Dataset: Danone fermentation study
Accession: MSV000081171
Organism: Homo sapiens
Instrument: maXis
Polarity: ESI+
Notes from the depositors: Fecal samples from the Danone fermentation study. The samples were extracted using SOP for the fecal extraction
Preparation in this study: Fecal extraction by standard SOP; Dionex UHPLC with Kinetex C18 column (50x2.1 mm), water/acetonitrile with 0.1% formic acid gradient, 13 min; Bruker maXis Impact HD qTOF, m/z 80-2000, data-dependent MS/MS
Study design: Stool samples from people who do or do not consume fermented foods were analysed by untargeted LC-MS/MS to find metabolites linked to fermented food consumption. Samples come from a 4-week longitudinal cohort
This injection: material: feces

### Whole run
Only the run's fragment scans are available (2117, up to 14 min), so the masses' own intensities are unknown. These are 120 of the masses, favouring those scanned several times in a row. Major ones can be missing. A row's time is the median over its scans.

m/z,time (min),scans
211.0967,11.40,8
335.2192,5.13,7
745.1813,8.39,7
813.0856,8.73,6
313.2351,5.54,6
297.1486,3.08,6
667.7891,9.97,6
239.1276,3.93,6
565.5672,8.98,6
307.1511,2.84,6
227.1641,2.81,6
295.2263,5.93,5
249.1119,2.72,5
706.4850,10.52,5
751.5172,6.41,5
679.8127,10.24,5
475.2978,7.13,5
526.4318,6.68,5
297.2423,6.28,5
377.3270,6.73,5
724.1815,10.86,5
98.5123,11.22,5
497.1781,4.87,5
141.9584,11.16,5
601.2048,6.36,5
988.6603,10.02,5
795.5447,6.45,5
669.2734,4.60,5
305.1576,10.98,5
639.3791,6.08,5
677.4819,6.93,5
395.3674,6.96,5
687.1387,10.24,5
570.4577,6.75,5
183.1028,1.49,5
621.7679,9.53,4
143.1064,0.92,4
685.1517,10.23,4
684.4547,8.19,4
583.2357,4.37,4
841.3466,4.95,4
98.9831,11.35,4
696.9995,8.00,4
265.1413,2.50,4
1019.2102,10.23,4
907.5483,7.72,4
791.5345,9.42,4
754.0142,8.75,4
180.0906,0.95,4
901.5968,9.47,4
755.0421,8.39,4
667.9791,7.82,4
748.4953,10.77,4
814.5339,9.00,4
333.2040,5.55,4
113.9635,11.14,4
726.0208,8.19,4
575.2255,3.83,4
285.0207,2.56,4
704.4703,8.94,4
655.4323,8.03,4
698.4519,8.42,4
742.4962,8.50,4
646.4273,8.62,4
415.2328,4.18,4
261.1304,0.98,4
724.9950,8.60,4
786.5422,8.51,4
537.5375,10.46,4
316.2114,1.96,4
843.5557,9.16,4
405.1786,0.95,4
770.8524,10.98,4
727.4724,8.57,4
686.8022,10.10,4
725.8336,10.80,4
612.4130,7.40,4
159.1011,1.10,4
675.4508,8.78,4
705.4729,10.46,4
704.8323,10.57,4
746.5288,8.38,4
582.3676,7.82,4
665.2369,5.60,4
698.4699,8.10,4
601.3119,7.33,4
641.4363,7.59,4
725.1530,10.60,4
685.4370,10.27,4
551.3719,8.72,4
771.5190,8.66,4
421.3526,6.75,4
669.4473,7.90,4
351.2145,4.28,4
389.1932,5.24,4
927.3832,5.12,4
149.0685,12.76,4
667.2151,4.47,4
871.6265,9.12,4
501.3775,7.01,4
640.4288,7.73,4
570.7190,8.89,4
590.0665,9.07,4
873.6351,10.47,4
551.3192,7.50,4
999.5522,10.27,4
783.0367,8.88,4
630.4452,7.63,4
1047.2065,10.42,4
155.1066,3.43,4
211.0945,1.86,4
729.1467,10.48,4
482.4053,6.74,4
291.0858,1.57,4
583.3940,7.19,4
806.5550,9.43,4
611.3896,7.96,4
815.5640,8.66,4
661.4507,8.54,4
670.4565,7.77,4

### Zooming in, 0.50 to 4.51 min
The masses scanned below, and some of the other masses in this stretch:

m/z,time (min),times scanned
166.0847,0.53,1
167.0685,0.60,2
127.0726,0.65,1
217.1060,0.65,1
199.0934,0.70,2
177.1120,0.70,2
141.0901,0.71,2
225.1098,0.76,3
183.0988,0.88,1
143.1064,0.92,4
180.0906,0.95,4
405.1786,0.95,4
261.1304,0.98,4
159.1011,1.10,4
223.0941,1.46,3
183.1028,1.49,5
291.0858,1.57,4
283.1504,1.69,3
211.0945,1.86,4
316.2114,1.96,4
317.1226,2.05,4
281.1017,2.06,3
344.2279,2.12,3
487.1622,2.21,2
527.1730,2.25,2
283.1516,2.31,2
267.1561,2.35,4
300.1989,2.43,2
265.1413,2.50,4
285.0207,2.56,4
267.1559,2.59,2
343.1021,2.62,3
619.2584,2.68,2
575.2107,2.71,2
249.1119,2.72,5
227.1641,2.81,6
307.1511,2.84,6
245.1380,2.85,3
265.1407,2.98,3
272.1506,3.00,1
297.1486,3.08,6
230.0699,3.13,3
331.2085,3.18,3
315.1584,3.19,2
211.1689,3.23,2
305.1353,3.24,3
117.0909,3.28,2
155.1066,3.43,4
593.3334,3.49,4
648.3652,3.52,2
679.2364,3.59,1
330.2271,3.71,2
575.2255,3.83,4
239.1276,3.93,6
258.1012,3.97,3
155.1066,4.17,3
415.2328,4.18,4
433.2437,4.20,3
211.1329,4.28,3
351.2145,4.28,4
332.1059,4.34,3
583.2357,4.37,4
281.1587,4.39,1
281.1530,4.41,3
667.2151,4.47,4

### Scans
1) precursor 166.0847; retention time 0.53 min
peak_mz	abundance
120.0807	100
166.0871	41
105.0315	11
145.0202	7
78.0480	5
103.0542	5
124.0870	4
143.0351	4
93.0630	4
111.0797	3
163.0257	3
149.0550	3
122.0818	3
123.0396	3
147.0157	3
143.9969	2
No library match. No formula scored well. Small ions: 120.0807 C8H10N+, 103.0542 C8H7+. Often a marker: 120.0807 (phenylalanine immonium); isomers are possible.

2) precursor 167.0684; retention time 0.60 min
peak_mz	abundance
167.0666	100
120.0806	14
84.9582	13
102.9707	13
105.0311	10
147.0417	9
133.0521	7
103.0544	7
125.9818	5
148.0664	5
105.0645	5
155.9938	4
Likely inorganic or metal-containing ion. This scan alone may not settle the call.

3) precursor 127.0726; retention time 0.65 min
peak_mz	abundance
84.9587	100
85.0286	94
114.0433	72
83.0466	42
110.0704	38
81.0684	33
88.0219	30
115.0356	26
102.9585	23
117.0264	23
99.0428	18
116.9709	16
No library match. No formula scored well. Small ions: 110.0704 C5H8N3+. Often a marker: 110.0704 (histidine immonium); isomers are possible.

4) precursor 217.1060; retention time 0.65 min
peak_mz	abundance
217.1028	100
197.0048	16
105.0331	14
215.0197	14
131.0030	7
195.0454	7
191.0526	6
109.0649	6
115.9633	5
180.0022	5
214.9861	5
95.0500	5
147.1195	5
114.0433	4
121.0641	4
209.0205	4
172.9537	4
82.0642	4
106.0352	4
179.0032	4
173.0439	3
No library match. No formula scored well. Small ions: 109.0649 C7H9O+, 82.0642 C5H8N+.

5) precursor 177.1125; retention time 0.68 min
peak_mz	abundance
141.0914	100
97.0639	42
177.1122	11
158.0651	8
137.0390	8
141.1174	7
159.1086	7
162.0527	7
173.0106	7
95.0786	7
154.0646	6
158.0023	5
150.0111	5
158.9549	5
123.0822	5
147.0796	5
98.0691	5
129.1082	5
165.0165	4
Ion C8H17O4+, likely [M+H]+ of C8H16O4; structure open.
Candidates for C8H16O4 [M+H]+, with the chance of each: 2,3,5,6-tetramethyl-1,4-dioxane-2,5-diol, CC1OC(C)(O)C(C)OC1(C)O: 0.17; 2,4,6-trimethyloxane-3,4,5-triol, CC1OC(C)C(O)C(C)(O)C1O: 0.08; 2,2,6-trimethyloxane-3,4,5-triol, CC1OC(C)(C)C(O)C(O)C1O: 0.04; something else: 0.71
Peaks: 97.0639 = C6H9O+; 141.0914 = C8H13O2+; 177.1122 = C8H17O4+ precursor

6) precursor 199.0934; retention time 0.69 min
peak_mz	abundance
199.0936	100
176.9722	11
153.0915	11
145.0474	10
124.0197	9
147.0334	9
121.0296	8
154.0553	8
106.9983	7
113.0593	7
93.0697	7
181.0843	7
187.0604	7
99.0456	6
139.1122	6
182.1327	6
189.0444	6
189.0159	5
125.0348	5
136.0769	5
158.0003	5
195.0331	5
Comes out with scan 5, and the two masses fit one molecule, C8H16O4, as [M+H]+ there and [M+Na]+ here. That would make the ion C8H16NaO4+.

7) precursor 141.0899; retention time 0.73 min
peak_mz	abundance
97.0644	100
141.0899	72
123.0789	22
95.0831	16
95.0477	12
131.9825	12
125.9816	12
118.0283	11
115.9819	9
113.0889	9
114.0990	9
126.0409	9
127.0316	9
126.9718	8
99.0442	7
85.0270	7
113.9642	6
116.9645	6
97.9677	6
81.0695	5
Elutes with scan 5, and the two masses fit one molecule, C8H16O4, as [M+H]+ there and [M+H-2H2O]+ here. Going by this scan only: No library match. No formula scored well. Neutral losses: H2O to 123.0789, C2H6O to 95.0477. Small ions: 99.0442 C5H7O2+.

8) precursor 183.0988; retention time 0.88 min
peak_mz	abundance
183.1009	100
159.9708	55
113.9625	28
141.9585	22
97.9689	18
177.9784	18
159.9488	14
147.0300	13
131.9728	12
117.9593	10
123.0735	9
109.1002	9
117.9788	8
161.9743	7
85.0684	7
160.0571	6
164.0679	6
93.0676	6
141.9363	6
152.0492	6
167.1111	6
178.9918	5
Likely inorganic or metal-containing ion. This scan alone may not settle the call.

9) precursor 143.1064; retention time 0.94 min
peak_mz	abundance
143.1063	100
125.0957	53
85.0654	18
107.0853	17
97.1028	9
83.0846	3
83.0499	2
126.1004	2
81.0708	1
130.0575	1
Ion C8H15O2+, likely [M+H]+ of C8H14O2; structure open.
Peaks: 83.0499 = C5H7O+; 83.0846 = C6H11+; 85.0654 = C5H9O+; 107.0853 = C8H11+; 125.0957 = C8H13O+; 143.1063 = C8H15O2+ precursor

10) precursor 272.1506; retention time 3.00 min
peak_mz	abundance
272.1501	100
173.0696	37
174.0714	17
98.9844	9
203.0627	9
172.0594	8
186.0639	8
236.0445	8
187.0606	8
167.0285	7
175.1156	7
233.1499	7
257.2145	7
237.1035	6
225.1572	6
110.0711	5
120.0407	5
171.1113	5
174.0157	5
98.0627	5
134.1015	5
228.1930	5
Tentative composition C14H18N5O+. This scan alone may not settle the call.

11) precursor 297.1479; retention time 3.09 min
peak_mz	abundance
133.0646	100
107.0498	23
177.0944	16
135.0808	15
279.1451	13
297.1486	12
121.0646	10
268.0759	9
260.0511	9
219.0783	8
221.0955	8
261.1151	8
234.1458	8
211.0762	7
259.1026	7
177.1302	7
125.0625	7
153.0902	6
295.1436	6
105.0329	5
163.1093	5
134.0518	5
The ion is C19H21O3+.
Peaks: 105.0329 = C7H5O+; 107.0498 = C7H7O+; 121.0646 = C8H9O+; 133.0646 = C9H9O+; 135.0808 = C9H11O+; 153.0902 = C9H13O2+; 211.0762 = C14H11O2+; 221.0955 = C16H13O+; 297.1486 = C19H21O3+ precursor

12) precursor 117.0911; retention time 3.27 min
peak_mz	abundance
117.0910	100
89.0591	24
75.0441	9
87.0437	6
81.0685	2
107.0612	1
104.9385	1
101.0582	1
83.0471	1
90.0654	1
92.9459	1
Ion C6H13O2+, likely [M+H]+ of C6H12O2; structure open. Likely class: Fatty Acyls.
Candidates for C6H12O2 [M+H]+, with the chance of each: hexanoate, CCCCCC(=O)O: 0.37; 4-Methylvaleric acid, CC(C)CCC(=O)O: 0.07; 2-Methylvaleric Acid, CCCC(C)C(=O)O: 0.04; 2,2-dimethylbutyric acid, CCC(C)(C)C(=O)O: 0.03; 2-ethylbutyric acid, CCC(CC)C(=O)O: 0.03; something else: 0.46
Peaks: 75.0441 = C3H7O2+; 87.0437 = C4H7O2+; 89.0591 = C4H9O2+; 117.0910 = C6H13O2+ precursor

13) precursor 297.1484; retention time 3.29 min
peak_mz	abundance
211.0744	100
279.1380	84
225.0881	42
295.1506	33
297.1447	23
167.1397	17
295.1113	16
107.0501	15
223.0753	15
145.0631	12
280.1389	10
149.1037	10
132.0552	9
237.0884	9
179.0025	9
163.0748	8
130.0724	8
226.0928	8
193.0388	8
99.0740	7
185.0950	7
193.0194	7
The ion is C19H21O3+.
Candidates for C19H20O3 [M+H]+, with the chance of each: Cryptotanshinone, CC1COC2=C1C(=O)C(=O)c1c2ccc2c1CCCC2(C)C: 0.06; CC1CC2=C(O1)c1ccc3c(c1C(=O)C2=O)CCCC3(C)C: 0.04; something else: 0.90
Peaks: 163.0748 = C10H11O2+; 185.0950 = C13H13O+; 211.0744 = C14H11O2+; 223.0753 = C15H11O2+; 279.1380 = C19H19O2+; 297.1447 = C19H21O3+ precursor

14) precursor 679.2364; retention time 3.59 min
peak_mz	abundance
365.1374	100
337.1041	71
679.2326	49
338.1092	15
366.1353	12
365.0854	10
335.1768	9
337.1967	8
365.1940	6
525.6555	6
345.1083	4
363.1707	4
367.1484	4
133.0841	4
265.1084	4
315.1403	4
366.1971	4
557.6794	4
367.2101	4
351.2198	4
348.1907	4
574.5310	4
Tentative composition C34H40NaO13+. Another ion of the same compound would help confirm this.
Peaks: 315.1403 = C13H24NaO7+; 337.1041 = C18H18NaO5+; 337.1967 = C17H30NaO5+; 345.1083 = C20H18NaO4+; 363.1707 = C25H24NaO+; 367.1484 = C29H19+; 679.2326 = C34H40NaO13+ precursor

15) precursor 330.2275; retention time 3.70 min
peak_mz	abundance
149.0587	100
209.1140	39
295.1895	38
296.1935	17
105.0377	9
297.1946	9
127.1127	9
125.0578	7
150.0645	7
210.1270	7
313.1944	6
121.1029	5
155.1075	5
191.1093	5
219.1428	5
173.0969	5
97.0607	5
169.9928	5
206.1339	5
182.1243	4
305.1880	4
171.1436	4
The ion is C17H32NO5+.
Peaks: 149.0587 = C9H9O2+; 173.0969 = C12H13O+; 295.1895 = C17H27O4+

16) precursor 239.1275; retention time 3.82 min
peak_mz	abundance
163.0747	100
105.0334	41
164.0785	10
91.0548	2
Ion C13H19O4+, likely [M+H]+ of C13H18O4; structure open. Likely class: Benzene and substituted derivatives.
Peaks: 105.0334 = C7H5O+; 163.0747 = C10H11O2+

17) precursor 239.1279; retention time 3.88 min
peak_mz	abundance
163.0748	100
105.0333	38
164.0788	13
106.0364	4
Ion C13H19O4+, likely [M+H]+ of C13H18O4; structure open. Likely class: Benzene and substituted derivatives.
Peaks: 105.0333 = C7H5O+; 163.0748 = C10H11O2+

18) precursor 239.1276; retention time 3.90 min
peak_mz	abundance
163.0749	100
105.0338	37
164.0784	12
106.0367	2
Ion C13H19O4+, likely [M+H]+ of C13H18O4; structure open. Likely class: Benzene and substituted derivatives.
Peaks: 105.0338 = C7H5O+; 163.0749 = C10H11O2+

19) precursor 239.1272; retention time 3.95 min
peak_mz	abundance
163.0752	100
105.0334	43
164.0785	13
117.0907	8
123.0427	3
Ion C13H19O4+, likely [M+H]+ of C13H18O4; structure open. Likely class: Benzene and substituted derivatives.
Peaks: 105.0334 = C7H5O+; 117.0907 = C6H13O2+; 163.0752 = C10H11O2+

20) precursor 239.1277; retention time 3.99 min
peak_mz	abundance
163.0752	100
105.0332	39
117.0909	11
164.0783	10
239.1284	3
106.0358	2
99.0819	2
Ion C13H19O4+, likely [M+H]+ of C13H18O4; structure open. Likely class: Benzene and substituted derivatives.
Peaks: 105.0332 = C7H5O+; 117.0909 = C6H13O2+; 163.0752 = C10H11O2+; 239.1284 = C13H19O4+ precursor

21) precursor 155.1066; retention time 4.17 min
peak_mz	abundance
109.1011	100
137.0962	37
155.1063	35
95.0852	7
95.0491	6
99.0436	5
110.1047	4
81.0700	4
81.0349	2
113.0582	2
Ion C9H15O2+, likely [M+H]+ of C9H14O2; structure open.
Candidates for C9H14O2 [M+H]+, with the chance of each: 2-nonen-4-olide, CCCCCC1C=CC(=O)O1: 0.43; 2-butan-2-yl-2,3-dihydropyran-6-one, CCC(C)C1CC=CC(=O)O1: 0.05; 2-butyl-3-methyl-2H-furan-5-one, CCCCC1OC(=O)C=C1C: 0.03; something else: 0.49
Peaks: 95.0491 = C6H7O+; 95.0852 = C7H11+; 99.0436 = C5H7O2+; 109.1011 = C8H13+; 137.0962 = C9H13O+; 155.1063 = C9H15O2+ precursor

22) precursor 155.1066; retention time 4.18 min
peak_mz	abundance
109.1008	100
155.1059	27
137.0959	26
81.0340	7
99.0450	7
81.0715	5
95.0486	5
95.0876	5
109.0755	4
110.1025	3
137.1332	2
Ion C9H15O2+, likely [M+H]+ of C9H14O2; structure open.
Candidates for C9H14O2 [M+H]+, with the chance of each: 2-nonen-4-olide, CCCCCC1C=CC(=O)O1: 0.43; 2-butan-2-yl-2,3-dihydropyran-6-one, CCC(C)C1CC=CC(=O)O1: 0.05; 2-butyl-3-methyl-2H-furan-5-one, CCCCC1OC(=O)C=C1C: 0.03; something else: 0.49
Peaks: 81.0340 = C5H5O+; 95.0486 = C6H7O+; 109.1008 = C8H13+; 137.0959 = C9H13O+; 155.1059 = C9H15O2+ precursor

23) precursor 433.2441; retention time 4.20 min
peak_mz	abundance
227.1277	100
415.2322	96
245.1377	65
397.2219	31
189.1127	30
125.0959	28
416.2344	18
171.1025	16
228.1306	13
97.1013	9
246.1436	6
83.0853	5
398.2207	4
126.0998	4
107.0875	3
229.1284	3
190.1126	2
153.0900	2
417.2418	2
Tentative composition C21H37O9+.
Peaks: 83.0853 = C6H11+; 97.1013 = C7H13+; 125.0959 = C8H13O+; 189.1127 = C9H17O4+; 227.1277 = C12H19O4+; 245.1377 = C12H21O5+; 397.2219 = C21H33O7+; 415.2322 = C21H35O8+

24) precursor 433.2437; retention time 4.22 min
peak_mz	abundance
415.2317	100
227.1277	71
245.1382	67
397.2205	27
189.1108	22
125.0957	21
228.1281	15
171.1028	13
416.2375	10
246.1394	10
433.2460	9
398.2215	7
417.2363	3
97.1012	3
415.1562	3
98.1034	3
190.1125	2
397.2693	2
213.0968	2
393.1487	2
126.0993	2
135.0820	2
Tentative composition C21H37O9+.
Peaks: 125.0957 = C8H13O+; 189.1108 = C9H17O4+; 227.1277 = C12H19O4+; 245.1382 = C12H21O5+; 397.2205 = C21H33O7+; 415.2317 = C21H35O8+; 433.2460 = C21H37O9+ precursor

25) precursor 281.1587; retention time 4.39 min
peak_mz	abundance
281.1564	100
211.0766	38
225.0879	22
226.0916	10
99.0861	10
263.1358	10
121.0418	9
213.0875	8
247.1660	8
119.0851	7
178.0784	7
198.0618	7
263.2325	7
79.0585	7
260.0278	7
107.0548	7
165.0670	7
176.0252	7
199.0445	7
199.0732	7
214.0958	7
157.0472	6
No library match. No formula scored well.

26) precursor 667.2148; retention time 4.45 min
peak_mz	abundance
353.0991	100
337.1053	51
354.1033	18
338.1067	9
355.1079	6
C25H41N4O13P2+ fits the precursor's mass; [M+H]+ of C25H40N4O13P2. Structure not assigned.

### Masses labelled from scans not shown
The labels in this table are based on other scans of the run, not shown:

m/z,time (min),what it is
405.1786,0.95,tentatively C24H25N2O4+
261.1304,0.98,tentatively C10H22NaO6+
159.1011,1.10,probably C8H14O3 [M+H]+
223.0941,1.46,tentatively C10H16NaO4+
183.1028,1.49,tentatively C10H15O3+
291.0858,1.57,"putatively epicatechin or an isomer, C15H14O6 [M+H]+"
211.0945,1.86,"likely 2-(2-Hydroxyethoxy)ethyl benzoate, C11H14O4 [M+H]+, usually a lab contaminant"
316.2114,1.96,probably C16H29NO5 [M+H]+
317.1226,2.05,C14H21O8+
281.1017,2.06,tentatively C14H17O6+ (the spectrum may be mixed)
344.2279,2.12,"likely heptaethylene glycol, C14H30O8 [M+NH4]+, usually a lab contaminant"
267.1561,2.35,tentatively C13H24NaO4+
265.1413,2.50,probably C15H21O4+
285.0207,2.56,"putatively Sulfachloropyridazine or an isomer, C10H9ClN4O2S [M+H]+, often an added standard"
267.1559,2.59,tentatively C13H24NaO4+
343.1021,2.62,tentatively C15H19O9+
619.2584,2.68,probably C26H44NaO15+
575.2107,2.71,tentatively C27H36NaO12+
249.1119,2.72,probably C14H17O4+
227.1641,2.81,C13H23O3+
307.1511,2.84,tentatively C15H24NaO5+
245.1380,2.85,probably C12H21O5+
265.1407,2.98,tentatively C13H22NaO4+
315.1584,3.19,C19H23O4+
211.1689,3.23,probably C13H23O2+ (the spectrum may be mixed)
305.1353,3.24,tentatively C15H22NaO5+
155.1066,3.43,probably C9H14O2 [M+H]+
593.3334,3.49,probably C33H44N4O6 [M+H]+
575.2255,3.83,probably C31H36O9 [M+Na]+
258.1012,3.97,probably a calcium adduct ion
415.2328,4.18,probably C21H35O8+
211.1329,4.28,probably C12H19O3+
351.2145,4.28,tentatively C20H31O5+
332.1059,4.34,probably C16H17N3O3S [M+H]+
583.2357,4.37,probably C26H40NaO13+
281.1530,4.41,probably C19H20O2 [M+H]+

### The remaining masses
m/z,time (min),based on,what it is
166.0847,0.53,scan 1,unknown
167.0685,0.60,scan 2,probably an inorganic or metal-containing ion
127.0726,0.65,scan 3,unknown
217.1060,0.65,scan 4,unknown
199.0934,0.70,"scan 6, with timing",probably [M+Na]+ of the molecule that gives 177.1120 (C8H16O4)
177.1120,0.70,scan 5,probably C8H16O4 [M+H]+
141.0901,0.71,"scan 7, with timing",probably [M+H-2H2O]+ of the molecule that gives 177.1120 (C8H16O4)
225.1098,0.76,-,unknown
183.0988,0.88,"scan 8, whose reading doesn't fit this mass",unknown
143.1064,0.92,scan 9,probably C8H14O2 [M+H]+
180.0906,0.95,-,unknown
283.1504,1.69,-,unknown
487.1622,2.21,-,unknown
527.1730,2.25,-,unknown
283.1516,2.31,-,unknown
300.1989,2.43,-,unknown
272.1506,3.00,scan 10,tentatively C14H18N5O+
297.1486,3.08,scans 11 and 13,C19H21O3+
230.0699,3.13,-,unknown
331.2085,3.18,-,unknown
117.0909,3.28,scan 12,probably C6H12O2 [M+H]+
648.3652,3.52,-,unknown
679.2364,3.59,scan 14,tentatively C34H40NaO13+
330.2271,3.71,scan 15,C17H32NO5+
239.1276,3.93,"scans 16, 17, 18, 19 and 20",probably C13H18O4 [M+H]+
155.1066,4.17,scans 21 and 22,probably C9H14O2 [M+H]+
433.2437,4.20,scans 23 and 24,tentatively C21H37O9+
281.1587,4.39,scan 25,unknown
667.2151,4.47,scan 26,probably C25H40N4O13P2 [M+H]+

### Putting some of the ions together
- At 0.70 min, 3 masses probably come from one molecule, C8H16O4: 177.1120 [M+H]+, 199.0934 [M+Na]+ and 141.0901 [M+H-2H2O]+.